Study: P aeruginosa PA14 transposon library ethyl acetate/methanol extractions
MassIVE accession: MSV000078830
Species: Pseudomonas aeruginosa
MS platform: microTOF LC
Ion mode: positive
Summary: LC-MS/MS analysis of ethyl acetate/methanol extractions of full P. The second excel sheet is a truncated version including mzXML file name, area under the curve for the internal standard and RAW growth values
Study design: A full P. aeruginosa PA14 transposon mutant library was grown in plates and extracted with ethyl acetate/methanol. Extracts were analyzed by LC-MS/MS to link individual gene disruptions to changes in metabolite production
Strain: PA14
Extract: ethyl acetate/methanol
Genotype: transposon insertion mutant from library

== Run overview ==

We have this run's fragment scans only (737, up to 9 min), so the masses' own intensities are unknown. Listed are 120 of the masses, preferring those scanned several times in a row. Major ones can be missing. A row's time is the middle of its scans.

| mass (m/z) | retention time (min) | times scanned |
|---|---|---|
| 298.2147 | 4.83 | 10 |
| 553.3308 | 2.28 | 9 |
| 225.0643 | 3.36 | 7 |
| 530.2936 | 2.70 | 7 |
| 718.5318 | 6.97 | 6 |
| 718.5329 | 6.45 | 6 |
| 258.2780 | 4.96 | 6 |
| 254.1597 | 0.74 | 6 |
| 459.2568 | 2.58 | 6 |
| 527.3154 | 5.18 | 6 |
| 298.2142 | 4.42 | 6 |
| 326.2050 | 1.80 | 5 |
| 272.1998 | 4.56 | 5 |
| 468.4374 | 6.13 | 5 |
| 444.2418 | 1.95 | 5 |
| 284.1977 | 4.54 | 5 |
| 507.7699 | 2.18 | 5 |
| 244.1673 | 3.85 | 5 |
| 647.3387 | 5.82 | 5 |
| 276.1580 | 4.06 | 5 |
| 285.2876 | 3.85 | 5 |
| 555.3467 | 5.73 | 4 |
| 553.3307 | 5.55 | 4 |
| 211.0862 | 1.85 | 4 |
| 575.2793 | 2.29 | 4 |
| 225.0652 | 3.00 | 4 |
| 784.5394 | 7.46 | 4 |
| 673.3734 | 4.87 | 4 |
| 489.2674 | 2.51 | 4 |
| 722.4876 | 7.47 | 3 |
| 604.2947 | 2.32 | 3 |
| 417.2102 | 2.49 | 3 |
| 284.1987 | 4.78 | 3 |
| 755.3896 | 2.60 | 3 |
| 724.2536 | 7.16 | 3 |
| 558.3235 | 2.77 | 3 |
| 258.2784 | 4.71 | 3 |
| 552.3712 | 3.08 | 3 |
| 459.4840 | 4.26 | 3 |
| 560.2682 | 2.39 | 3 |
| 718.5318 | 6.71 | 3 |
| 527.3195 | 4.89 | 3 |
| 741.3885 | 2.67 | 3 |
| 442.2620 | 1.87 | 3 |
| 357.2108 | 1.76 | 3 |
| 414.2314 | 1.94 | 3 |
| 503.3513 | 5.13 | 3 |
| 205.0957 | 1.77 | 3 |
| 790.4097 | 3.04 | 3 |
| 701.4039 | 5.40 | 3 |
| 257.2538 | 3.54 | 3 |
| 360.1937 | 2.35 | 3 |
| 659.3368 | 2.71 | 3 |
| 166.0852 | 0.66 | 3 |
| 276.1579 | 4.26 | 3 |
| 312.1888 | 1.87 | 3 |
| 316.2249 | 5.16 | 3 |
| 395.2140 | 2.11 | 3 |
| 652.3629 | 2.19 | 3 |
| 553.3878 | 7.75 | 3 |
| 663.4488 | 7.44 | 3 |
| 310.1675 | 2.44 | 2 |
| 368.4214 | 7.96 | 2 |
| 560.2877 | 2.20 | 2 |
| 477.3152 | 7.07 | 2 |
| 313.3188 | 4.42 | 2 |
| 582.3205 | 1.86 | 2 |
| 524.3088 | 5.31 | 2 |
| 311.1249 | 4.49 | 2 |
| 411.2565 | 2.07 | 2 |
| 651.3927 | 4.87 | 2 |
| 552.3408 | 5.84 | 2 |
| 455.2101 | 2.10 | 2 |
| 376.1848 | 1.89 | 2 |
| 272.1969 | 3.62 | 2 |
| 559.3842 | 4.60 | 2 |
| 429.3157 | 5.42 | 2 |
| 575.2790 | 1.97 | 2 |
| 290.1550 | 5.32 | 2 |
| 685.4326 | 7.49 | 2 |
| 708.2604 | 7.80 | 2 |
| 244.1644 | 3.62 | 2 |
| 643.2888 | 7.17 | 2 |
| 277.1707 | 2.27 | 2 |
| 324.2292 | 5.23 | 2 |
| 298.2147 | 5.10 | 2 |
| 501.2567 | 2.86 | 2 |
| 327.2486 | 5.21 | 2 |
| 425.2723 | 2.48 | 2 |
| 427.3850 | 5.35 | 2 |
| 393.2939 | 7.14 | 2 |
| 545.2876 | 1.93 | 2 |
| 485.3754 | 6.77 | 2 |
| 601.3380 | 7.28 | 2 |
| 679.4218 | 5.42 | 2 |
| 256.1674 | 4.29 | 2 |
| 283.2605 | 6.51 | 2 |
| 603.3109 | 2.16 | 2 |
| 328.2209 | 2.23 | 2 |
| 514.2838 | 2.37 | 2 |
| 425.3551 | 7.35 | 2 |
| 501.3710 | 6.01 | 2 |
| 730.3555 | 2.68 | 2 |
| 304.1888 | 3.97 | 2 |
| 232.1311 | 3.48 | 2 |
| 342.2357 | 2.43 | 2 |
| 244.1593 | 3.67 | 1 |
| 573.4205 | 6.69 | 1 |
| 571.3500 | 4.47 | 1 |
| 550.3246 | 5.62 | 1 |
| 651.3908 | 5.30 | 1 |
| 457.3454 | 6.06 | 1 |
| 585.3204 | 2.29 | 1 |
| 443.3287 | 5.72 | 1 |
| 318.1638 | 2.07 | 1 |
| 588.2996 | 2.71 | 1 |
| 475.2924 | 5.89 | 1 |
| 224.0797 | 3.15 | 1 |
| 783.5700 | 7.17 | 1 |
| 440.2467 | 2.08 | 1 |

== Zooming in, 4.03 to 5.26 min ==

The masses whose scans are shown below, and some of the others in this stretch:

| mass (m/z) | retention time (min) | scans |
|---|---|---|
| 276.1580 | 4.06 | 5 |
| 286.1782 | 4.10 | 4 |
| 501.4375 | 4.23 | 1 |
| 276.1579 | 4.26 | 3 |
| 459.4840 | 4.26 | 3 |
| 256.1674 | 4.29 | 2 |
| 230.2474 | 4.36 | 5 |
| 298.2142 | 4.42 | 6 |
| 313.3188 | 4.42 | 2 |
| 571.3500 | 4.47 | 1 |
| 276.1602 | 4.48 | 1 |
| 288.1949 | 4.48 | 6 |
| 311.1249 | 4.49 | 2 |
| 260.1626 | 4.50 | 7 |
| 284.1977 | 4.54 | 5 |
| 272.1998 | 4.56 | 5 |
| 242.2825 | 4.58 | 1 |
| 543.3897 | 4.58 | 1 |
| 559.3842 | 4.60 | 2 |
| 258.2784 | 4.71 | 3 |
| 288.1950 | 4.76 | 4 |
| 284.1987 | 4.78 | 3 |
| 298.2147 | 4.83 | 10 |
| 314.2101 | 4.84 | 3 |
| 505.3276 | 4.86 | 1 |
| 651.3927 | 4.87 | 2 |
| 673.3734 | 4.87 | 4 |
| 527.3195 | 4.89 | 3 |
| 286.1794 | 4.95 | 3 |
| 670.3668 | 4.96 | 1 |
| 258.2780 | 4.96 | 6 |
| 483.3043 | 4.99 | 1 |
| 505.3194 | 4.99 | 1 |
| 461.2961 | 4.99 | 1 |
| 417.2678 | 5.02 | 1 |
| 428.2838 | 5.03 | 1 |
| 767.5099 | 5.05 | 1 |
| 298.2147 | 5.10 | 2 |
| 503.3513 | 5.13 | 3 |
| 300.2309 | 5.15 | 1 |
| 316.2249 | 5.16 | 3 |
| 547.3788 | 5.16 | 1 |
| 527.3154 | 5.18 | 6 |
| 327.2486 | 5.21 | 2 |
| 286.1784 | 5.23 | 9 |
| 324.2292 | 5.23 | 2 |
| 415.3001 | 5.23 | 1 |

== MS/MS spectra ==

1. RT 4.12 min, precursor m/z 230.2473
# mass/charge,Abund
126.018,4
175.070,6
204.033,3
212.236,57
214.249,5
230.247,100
Ion formula C14H32NO+; adduct and structure open. Estimated probability 0.91.
Assigned peaks: 212.236 C14H30N+; 230.247 C14H32NO+ (precursor)
Chance of each structure for C14H31NO [M+H]+: 14-aminotetradecan-1-ol, NCCCCCCCCCCCCCCO: 37%; 12-(dimethylamino)dodecan-6-ol, CCCCCC(O)CCCCCCN(C)C: 13%; not listed: 50%

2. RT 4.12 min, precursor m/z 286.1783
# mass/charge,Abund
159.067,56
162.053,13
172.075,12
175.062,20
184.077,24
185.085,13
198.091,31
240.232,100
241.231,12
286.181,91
Ion formula probably C18H24NO2+. This scan alone may not settle the call. Estimated probability 0.72.
Assigned peaks: 162.053 C9H8NO2+; 172.075 C11H10NO+; 184.077 C12H10NO+; 198.091 C13H12NO+; 286.181 C18H24NO2+ (precursor)
Chance of each structure for C18H23NO2 [M+H]+: CCCCCC=CCc1c(C)c(O)c2ccccc2[n+]1[O-]: 27%; not listed: 73%

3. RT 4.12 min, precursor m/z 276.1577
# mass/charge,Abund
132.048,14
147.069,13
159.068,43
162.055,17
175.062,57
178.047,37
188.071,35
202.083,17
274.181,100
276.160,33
Ion formula C16H22NO3+; adduct and structure open.

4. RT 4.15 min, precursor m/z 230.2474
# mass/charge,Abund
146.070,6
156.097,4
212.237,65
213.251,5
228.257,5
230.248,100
Ion formula C14H32NO+; adduct and structure open. Estimated probability 0.97.
Assigned peaks: 212.237 C14H30N+; 230.248 C14H32NO+ (precursor)
Chance of each structure for C14H31NO [M+H]+: 12-(dimethylamino)dodecan-6-ol, CCCCCC(O)CCCCCCN(C)C: 26%; 12-(dimethylamino)dodecan-2-ol, CC(O)CCCCCCCCCCN(C)C: 9%; 14-aminotetradecan-1-ol, NCCCCCCCCCCCCCCO: 6%; 1-(dimethylamino)dodecan-2-ol, CCCCCCCCCCC(O)CN(C)C: 6%; not listed: 53%

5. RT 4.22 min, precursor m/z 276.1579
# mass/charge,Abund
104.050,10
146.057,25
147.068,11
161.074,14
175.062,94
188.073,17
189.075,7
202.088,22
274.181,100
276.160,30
Ion formula C16H22NO3+; adduct and structure open. Estimated probability 0.99. Likely class: Quinolines and derivatives.
Assigned peaks: 104.050 C7H6N+; 188.073 C11H10NO2+; 202.088 C12H12NO2+; 276.160 C16H22NO3+ (precursor)

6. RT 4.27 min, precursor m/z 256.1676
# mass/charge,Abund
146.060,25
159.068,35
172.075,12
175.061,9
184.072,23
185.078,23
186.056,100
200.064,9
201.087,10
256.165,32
Ion formula probably C17H22NO+. Some main peaks are unassigned, so the spectrum may be mixed.

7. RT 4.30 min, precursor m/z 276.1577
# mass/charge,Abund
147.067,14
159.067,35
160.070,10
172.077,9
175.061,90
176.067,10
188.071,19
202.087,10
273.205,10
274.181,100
Ion formula C16H22NO3+; adduct and structure open. Estimated probability 0.99.
Assigned peaks: 172.077 C11H10NO+; 188.071 C11H10NO2+; 202.087 C12H12NO2+

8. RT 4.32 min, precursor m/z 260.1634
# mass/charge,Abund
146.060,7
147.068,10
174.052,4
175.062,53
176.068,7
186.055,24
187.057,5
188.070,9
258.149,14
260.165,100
Likely formula C16H21NO2 ([M+H]+, ion C16H22NO2+). Estimated probability 0.78.
Assigned peaks: 146.060 C9H8NO+; 188.070 C11H10NO2+; 260.165 C16H22NO2+ (precursor)
Chance of each structure for C16H21NO2 [M+H]+: 2-heptyl-3-hydroxy-4(1H)-Quinolone, CCCCCCCc1nc2ccccc2c(O)c1O: 38%; not listed: 62%

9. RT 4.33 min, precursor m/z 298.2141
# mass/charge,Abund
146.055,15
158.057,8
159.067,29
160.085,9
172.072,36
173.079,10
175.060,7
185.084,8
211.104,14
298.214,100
Ion formula probably C20H28NO+.

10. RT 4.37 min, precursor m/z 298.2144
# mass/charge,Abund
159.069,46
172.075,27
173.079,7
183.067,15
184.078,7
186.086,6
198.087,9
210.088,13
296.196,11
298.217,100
Likely formula C20H27NO ([M+H]+, ion C20H28NO+).

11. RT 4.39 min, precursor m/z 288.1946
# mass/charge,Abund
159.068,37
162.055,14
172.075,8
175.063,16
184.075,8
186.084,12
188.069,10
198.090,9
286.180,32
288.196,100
Ion formula C18H26NO2+; adduct and structure open. Estimated probability 1.00.
Assigned peaks: 162.055 C9H8NO2+; 172.075 C11H10NO+; 188.069 C11H10NO2+; 288.196 C18H26NO2+ (precursor)

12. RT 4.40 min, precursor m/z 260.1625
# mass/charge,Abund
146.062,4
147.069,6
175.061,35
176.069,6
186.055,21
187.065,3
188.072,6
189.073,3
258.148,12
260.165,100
Likely formula C16H21NO2 ([M+H]+, ion C16H22NO2+). Estimated probability 0.77.
Assigned peaks: 146.062 C9H8NO+; 176.069 C10H10NO2+; 188.072 C11H10NO2+; 260.165 C16H22NO2+ (precursor)
Chance of each structure for C16H21NO2 [M+H]+: 2-heptyl-3-hydroxy-4(1H)-Quinolone, CCCCCCCc1nc2ccccc2c(O)c1O: 18%; not listed: 82%

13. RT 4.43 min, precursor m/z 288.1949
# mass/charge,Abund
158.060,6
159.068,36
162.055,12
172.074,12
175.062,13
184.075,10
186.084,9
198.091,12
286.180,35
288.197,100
Ion formula C18H26NO2+; adduct and structure open. Estimated probability 1.00.
Assigned peaks: 158.060 C10H8NO+; 162.055 C9H8NO2+; 172.074 C11H10NO+; 288.197 C18H26NO2+ (precursor)

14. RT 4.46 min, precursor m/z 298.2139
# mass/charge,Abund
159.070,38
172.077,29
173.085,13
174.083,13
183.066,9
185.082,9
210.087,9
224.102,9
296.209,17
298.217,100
Ion formula probably C20H28NO+.

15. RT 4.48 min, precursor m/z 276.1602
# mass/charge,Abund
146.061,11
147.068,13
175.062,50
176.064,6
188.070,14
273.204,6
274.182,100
Likely formula C16H21NO3 ([M+H]+, ion C16H22NO3+).

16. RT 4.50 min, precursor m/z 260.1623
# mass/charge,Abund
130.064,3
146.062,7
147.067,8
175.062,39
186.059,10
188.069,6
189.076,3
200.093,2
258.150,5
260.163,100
Likely formula C16H21NO2 ([M+H]+, ion C16H22NO2+). Estimated probability 0.77.
Assigned peaks: 130.064 C9H8N+; 188.069 C11H10NO2+; 260.163 C16H22NO2+ (precursor)
Chance of each structure for C16H21NO2 [M+H]+: 2-heptyl-3-hydroxy-4(1H)-Quinolone, CCCCCCCc1nc2ccccc2c(O)c1O: 18%; not listed: 82%

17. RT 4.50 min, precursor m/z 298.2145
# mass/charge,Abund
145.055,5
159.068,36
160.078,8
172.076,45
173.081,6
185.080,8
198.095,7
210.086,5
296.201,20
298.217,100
[M+H]+ of C20H27NO; a weak lead is CCCCCCCCC=CCc1cc(=O)c2ccccc2[nH]1 or something close to it. This scan alone may not settle the call. Estimated probability 0.50.
Assigned peaks: 172.076 C11H10NO+; 298.217 C20H28NO+ (precursor)

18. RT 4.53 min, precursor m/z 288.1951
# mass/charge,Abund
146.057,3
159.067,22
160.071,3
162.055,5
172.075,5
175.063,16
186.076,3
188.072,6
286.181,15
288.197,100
Ion formula C18H26NO2+; adduct and structure open. Estimated probability 1.00.
Assigned peaks: 162.055 C9H8NO2+; 172.075 C11H10NO+; 188.072 C11H10NO2+; 288.197 C18H26NO2+ (precursor)

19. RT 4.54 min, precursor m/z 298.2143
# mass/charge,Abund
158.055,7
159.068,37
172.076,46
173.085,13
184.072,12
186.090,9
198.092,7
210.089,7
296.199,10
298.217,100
[M+H]+ of C20H27NO; a weak lead is CCCCCCCCC=CCc1cc(=O)c2ccccc2[nH]1 or something close to it. Estimated probability 0.64. Likely class: Quinolines and derivatives.
Assigned peaks: 172.076 C11H10NO+; 186.090 C12H12NO+; 198.092 C13H12NO+; 298.217 C20H28NO+ (precursor)
Chance of each structure for C20H27NO [M+H]+: CCCCCCCCC=CCc1cc(=O)c2ccccc2[nH]1: 50%; 2-[(E)-dec-1-enyl]-1-methylquinolin-4-one, CCCCCCCCC=Cc1cc(=O)c2ccccc2n1C: 6%; 2-octyl-1-prop-1-enylquinolin-4-one, CC=Cn1c(CCCCCCCC)cc(=O)c2ccccc21: 4%; not listed: 40%

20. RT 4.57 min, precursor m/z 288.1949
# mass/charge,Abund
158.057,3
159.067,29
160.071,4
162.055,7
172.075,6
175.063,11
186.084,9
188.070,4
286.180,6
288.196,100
Ion formula C18H26NO2+; adduct and structure open. Estimated probability 1.00.
Assigned peaks: 162.055 C9H8NO2+; 172.075 C11H10NO+; 188.070 C11H10NO2+; 288.196 C18H26NO2+ (precursor)

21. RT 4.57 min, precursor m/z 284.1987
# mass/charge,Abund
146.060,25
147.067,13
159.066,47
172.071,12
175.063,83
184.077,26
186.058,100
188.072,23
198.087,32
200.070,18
Likely formula C19H25NO ([M+H]+, ion C19H26NO+). Some main peaks are unassigned, so the spectrum may be mixed.

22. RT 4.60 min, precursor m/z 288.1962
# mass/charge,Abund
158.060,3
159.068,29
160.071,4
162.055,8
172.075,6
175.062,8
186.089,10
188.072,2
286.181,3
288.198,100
Ion formula C18H26NO2+; adduct and structure open. Estimated probability 1.00.
Assigned peaks: 158.060 C10H8NO+; 162.055 C9H8NO2+; 172.075 C11H10NO+; 186.089 C12H12NO+; 188.072 C11H10NO2+; 288.198 C18H26NO2+ (precursor)

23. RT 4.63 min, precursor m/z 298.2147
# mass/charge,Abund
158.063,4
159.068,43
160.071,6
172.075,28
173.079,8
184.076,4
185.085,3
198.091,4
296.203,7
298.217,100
[M+H]+ of C20H27NO; a weak lead is CCCCCCCCC=CCc1cc(=O)c2ccccc2[nH]1 or something close to it. Estimated probability 0.51. Likely class: Quinolines and derivatives.
Assigned peaks: 172.075 C11H10NO+; 184.076 C12H10NO+; 198.091 C13H12NO+; 298.217 C20H28NO+ (precursor)

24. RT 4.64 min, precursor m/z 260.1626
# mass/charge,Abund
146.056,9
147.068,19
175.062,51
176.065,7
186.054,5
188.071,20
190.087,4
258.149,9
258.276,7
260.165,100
[M+H]+ of C16H21NO2; best candidate, uncertain: 2-heptyl-3-hydroxy-4(1H)-Quinolone, CCCCCCCc1nc2ccccc2c(O)c1O. Estimated probability 0.54.
Assigned peaks: 188.071 C11H10NO2+; 190.087 C11H12NO2+; 260.165 C16H22NO2+ (precursor)
Chance of each structure for C16H21NO2 [M+H]+: 2-heptyl-3-hydroxy-4(1H)-Quinolone, CCCCCCCc1nc2ccccc2c(O)c1O: 54%; not listed: 46%

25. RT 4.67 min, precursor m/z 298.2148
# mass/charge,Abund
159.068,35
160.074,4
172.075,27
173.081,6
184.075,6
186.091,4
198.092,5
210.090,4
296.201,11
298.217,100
[M+H]+ of C20H27NO; a weak lead is CCCCCCCCC=CCc1cc(=O)c2ccccc2[nH]1 or something close to it. Estimated probability 0.51.
Assigned peaks: 172.075 C11H10NO+; 184.075 C12H10NO+; 186.091 C12H12NO+; 198.092 C13H12NO+; 298.217 C20H28NO+ (precursor)

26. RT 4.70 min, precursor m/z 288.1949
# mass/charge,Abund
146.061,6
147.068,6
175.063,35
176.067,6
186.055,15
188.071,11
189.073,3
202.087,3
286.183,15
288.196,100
Ion formula C18H26NO2+; adduct and structure open. Estimated probability 1.00.
Assigned peaks: 146.061 C9H8NO+; 188.071 C11H10NO2+; 202.087 C12H12NO2+; 288.196 C18H26NO2+ (precursor)

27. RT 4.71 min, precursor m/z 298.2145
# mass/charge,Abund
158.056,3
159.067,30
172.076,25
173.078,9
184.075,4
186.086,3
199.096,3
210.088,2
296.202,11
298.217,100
[M+H]+ of C20H27NO; a weak lead is CCCCCCCCC=CCc1cc(=O)c2ccccc2[nH]1 or something close to it. Estimated probability 0.50.
Assigned peaks: 172.076 C11H10NO+; 184.075 C12H10NO+; 298.217 C20H28NO+ (precursor)

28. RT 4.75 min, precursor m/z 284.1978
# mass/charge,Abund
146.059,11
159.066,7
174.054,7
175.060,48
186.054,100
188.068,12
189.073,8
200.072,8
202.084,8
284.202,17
Likely calcium adduct ion: CaC13H30N3O+. Estimated probability 0.91.

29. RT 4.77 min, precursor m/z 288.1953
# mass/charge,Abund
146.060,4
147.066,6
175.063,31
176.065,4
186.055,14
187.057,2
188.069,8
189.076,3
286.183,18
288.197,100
Ion formula C18H26NO2+; adduct and structure open. Estimated probability 1.00. Likely class: Quinolines and derivatives.
Assigned peaks: 146.060 C9H8NO+; 188.069 C11H10NO2+; 288.197 C18H26NO2+ (precursor)

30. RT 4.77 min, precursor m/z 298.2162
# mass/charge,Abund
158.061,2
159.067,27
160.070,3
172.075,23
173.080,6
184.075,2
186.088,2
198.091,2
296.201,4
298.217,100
[M+H]+ of C20H27NO; a weak lead is CCCCCCCCC=CCc1cc(=O)c2ccccc2[nH]1 or something close to it. Estimated probability 0.53. Likely class: Quinolines and derivatives.
Assigned peaks: 158.061 C10H8NO+; 172.075 C11H10NO+; 184.075 C12H10NO+; 198.091 C13H12NO+; 298.217 C20H28NO+ (precursor)

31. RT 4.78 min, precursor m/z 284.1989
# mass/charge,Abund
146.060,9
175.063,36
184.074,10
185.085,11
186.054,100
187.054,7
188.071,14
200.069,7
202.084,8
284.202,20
Likely calcium adduct ion: CaC13H30N3O+. Estimated probability 0.91.

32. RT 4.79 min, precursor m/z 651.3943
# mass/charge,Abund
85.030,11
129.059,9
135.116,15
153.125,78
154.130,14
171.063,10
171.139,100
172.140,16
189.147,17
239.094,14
[M+H]+ of C32H58O13; a weak lead is Rha-Rha-C10-C10, CCCCCCCC(CC(=O)O)OC(=O)CC(CCCCCCC)OC1OC(C)C(O)C(O)C1OC1OC(C)C(O)C(O)C1O or something close to it. Estimated probability 0.59.
Assigned peaks: 85.030 C4H5O2+; 135.116 C10H15+; 171.063 C8H11O4+; 171.139 C10H19O2+; 189.147 C10H21O3+

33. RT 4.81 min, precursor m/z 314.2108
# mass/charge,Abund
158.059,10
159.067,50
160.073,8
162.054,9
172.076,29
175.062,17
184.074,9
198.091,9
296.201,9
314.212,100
Likely formula C20H27NO2 ([M+H]+, ion C20H28NO2+). Estimated probability 0.92. Likely class: Quinolines and derivatives.
Assigned peaks: 158.059 C10H8NO+; 162.054 C9H8NO2+; 172.076 C11H10NO+; 198.091 C13H12NO+; 296.201 C20H26NO+; 314.212 C20H28NO2+ (precursor)

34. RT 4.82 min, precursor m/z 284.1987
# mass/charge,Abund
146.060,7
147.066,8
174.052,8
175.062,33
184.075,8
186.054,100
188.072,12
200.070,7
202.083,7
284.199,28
Likely calcium adduct ion: CaC13H30N3O+. Estimated probability 0.91.

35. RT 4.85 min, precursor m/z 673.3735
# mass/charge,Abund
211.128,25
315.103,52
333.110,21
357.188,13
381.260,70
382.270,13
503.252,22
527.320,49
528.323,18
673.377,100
Appears at about the same time as scan 32, and together they fit one molecule, C32H58O13, as [M+H]+ there and [M+Na]+ here. So this ion is probably C32H58NaO13+.
Assigned peaks: 211.128 C10H20NaO3+; 527.320 C26H48NaO9+; 673.377 C32H58NaO13+ (precursor)
Chance of each structure for C32H58O13 [M+Na]+: Rha-Rha-C10-C10, CCCCCCCC(CC(=O)O)OC(=O)CC(CCCCCCC)OC1OC(C)C(O)C(O)C1OC1OC(C)C(O)C(O)C1O: 38%; CCCCCCCC(CC(=O)O)OC(=O)CC(CCCCCCC)OC1OC(C)C(O)C(OC2OC(C)C(O)C(O)C2O)C1O: 4%; CCCCCC(C)C(CC(=O)O)OC(=O)CC(OC1OC(C)C(O)C(O)C1OC1OC(C)C(O)C(O)C1O)C(C)CCCCC: 3%; not listed: 55%

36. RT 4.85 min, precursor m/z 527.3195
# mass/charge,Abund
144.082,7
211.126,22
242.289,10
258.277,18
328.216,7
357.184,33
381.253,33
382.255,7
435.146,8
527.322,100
Ion formula probably C26H48NaO9+. Some main peaks are unassigned, so the spectrum may be mixed.

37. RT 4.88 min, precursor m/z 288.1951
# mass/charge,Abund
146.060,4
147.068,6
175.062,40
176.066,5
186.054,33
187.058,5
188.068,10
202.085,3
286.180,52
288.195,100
Ion formula C18H26NO2+; adduct and structure open.

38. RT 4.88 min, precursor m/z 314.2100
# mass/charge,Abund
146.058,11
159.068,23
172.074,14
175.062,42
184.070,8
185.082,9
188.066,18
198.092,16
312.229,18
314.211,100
Likely formula C20H27NO2 ([M+H]+, ion C20H28NO2+). Estimated probability 0.93.
Assigned peaks: 146.058 C9H8NO+; 172.074 C11H10NO+; 198.092 C13H12NO+; 314.211 C20H28NO2+ (precursor)

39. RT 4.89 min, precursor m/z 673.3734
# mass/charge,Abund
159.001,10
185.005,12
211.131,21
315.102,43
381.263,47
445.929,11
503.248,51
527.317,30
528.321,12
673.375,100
Comes out with scan 32, and the two masses fit one molecule, C32H58O13, as [M+H]+ there and [M+Na]+ here. So this ion is probably C32H58NaO13+.
Assigned peaks: 185.005 C5H6NaO6+; 527.317 C26H48NaO9+; 673.375 C32H58NaO13+ (precursor)
Chance of each structure for C32H58O13 [M+Na]+: Rha-Rha-C10-C10, CCCCCCCC(CC(=O)O)OC(=O)CC(CCCCCCC)OC1OC(C)C(O)C(O)C1OC1OC(C)C(O)C(O)C1O: 38%; CCCCCCCC(CC(=O)O)OC(=O)CC(CCCCCCC)OC1OC(C)C(O)C(OC2OC(C)C(O)C(O)C2O)C1O: 6%; not listed: 56%

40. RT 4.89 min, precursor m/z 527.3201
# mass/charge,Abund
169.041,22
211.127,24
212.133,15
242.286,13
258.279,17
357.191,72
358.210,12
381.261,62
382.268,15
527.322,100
Ion formula C26H48NaO9+; adduct and structure open. This scan alone may not settle the call.

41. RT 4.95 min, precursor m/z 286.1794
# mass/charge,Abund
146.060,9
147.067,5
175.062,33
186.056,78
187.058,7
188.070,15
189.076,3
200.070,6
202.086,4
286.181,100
Likely formula C18H23NO2 ([M+H]+, ion C18H24NO2+). Estimated probability 0.96.
Assigned peaks: 146.060 C9H8NO+; 186.056 C11H8NO2+; 188.070 C11H10NO2+; 200.070 C12H10NO2+; 202.086 C12H12NO2+; 286.181 C18H24NO2+ (precursor)
Chance of each structure for C18H23NO2 [M+H]+: 1-hydroxy-2-(non-1-en-1-yl)quinolin-4-one, CCCCCCCC=Cc1cc(=O)c2ccccc2n1O: 31%; CCCCCCCC=Cc1[nH]c2ccccc2c(=O)c1O (in silico): 12%; not listed: 57%

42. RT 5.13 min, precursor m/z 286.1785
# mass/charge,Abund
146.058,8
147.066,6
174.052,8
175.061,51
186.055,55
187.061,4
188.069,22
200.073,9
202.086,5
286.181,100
Likely formula C18H23NO2 ([M+H]+, ion C18H24NO2+). Estimated probability 0.95.
Assigned peaks: 146.058 C9H8NO+; 186.055 C11H8NO2+; 188.069 C11H10NO2+; 200.073 C12H10NO2+; 202.086 C12H12NO2+; 286.181 C18H24NO2+ (precursor)
Chance of each structure for C18H23NO2 [M+H]+: 1-hydroxy-2-(non-1-en-1-yl)quinolin-4-one, CCCCCCCC=Cc1cc(=O)c2ccccc2n1O: 31%; CCCCCCCC=Cc1[nH]c2ccccc2c(=O)c1O (in silico): 12%; not listed: 57%

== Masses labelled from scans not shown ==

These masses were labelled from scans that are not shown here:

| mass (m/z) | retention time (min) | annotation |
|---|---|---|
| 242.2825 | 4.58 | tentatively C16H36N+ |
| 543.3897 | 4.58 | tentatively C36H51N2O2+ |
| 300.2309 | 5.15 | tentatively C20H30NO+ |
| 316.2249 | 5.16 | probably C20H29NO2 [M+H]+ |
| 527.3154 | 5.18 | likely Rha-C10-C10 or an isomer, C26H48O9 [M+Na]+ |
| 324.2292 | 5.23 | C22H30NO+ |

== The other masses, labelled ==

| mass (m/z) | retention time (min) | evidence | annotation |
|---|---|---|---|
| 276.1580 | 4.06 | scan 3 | probably C16H22NO3+ |
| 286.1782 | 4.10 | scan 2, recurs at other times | tentatively C18H24NO2+ (perhaps background, or a peak's tail) |
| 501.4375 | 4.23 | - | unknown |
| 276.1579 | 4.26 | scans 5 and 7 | C16H22NO3+ |
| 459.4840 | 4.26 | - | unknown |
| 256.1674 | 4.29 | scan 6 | tentatively C17H22NO+ (the spectrum may be mixed) |
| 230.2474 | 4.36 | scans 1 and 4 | C14H32NO+ |
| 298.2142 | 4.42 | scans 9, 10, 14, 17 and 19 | tentatively CCCCCCCCC=CCc1cc(=O)c2ccccc2[nH]1 or an isomer, C20H27NO [M+H]+ |
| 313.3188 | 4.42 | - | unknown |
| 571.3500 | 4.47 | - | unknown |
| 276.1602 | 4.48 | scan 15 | probably C16H21NO3 [M+H]+ |
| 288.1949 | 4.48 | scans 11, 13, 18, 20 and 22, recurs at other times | C18H26NO2+ (perhaps background, or a peak's tail) |
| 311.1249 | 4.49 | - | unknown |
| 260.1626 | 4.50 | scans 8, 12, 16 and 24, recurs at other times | tentatively 2-heptyl-3-hydroxy-4(1H)-Quinolone, C16H21NO2 [M+H]+ (perhaps background, or a peak's tail) |
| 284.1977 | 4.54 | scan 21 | probably C19H25NO [M+H]+ (the spectrum may be mixed) |
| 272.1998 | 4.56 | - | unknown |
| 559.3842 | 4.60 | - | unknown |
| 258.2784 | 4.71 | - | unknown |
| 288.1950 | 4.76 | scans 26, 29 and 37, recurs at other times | C18H26NO2+ (perhaps background, or a peak's tail) |
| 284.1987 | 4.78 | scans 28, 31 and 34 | probably a calcium adduct ion |
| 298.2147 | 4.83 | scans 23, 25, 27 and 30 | tentatively CCCCCCCCC=CCc1cc(=O)c2ccccc2[nH]1 or an isomer, C20H27NO [M+H]+ |
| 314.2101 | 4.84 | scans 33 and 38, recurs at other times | probably C20H27NO2 [M+H]+ (perhaps background, or a peak's tail) |
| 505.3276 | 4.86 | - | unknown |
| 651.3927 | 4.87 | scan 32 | tentatively Rha-Rha-C10-C10 or an isomer, C32H58O13 [M+H]+ |
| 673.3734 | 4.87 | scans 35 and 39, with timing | probably [M+Na]+ of the molecule that gives 651.3927 (tentatively Rha-Rha-C10-C10 or an isomer) |
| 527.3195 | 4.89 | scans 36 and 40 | tentatively C26H48NaO9+ (the spectrum may be mixed) |
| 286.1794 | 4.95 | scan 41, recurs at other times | probably C18H23NO2 [M+H]+ (perhaps background, or a peak's tail) |
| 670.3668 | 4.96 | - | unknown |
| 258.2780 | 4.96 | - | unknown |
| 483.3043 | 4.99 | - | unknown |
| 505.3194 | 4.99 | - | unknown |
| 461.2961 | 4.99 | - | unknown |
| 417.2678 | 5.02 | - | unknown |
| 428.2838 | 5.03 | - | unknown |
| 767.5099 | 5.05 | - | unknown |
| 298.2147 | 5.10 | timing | probably [M+H-H2O]+ of the molecule that gives 316.2249 (C20H29NO2) |
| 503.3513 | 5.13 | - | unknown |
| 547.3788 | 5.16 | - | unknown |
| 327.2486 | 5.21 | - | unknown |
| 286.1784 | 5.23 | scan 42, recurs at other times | probably C18H23NO2 [M+H]+ (perhaps background, or a peak's tail) |
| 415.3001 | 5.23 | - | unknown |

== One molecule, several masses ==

- At 4.87 min, 2 masses probably come from one molecule, tentatively Rha-Rha-C10-C10 or an isomer (C32H58O13): 651.3927 [M+H]+ and 673.3734 [M+Na]+.
- At 5.16 min, 2 masses probably come from one molecule, C20H29NO2: 316.2249 [M+H]+ and 298.2147 [M+H-H2O]+.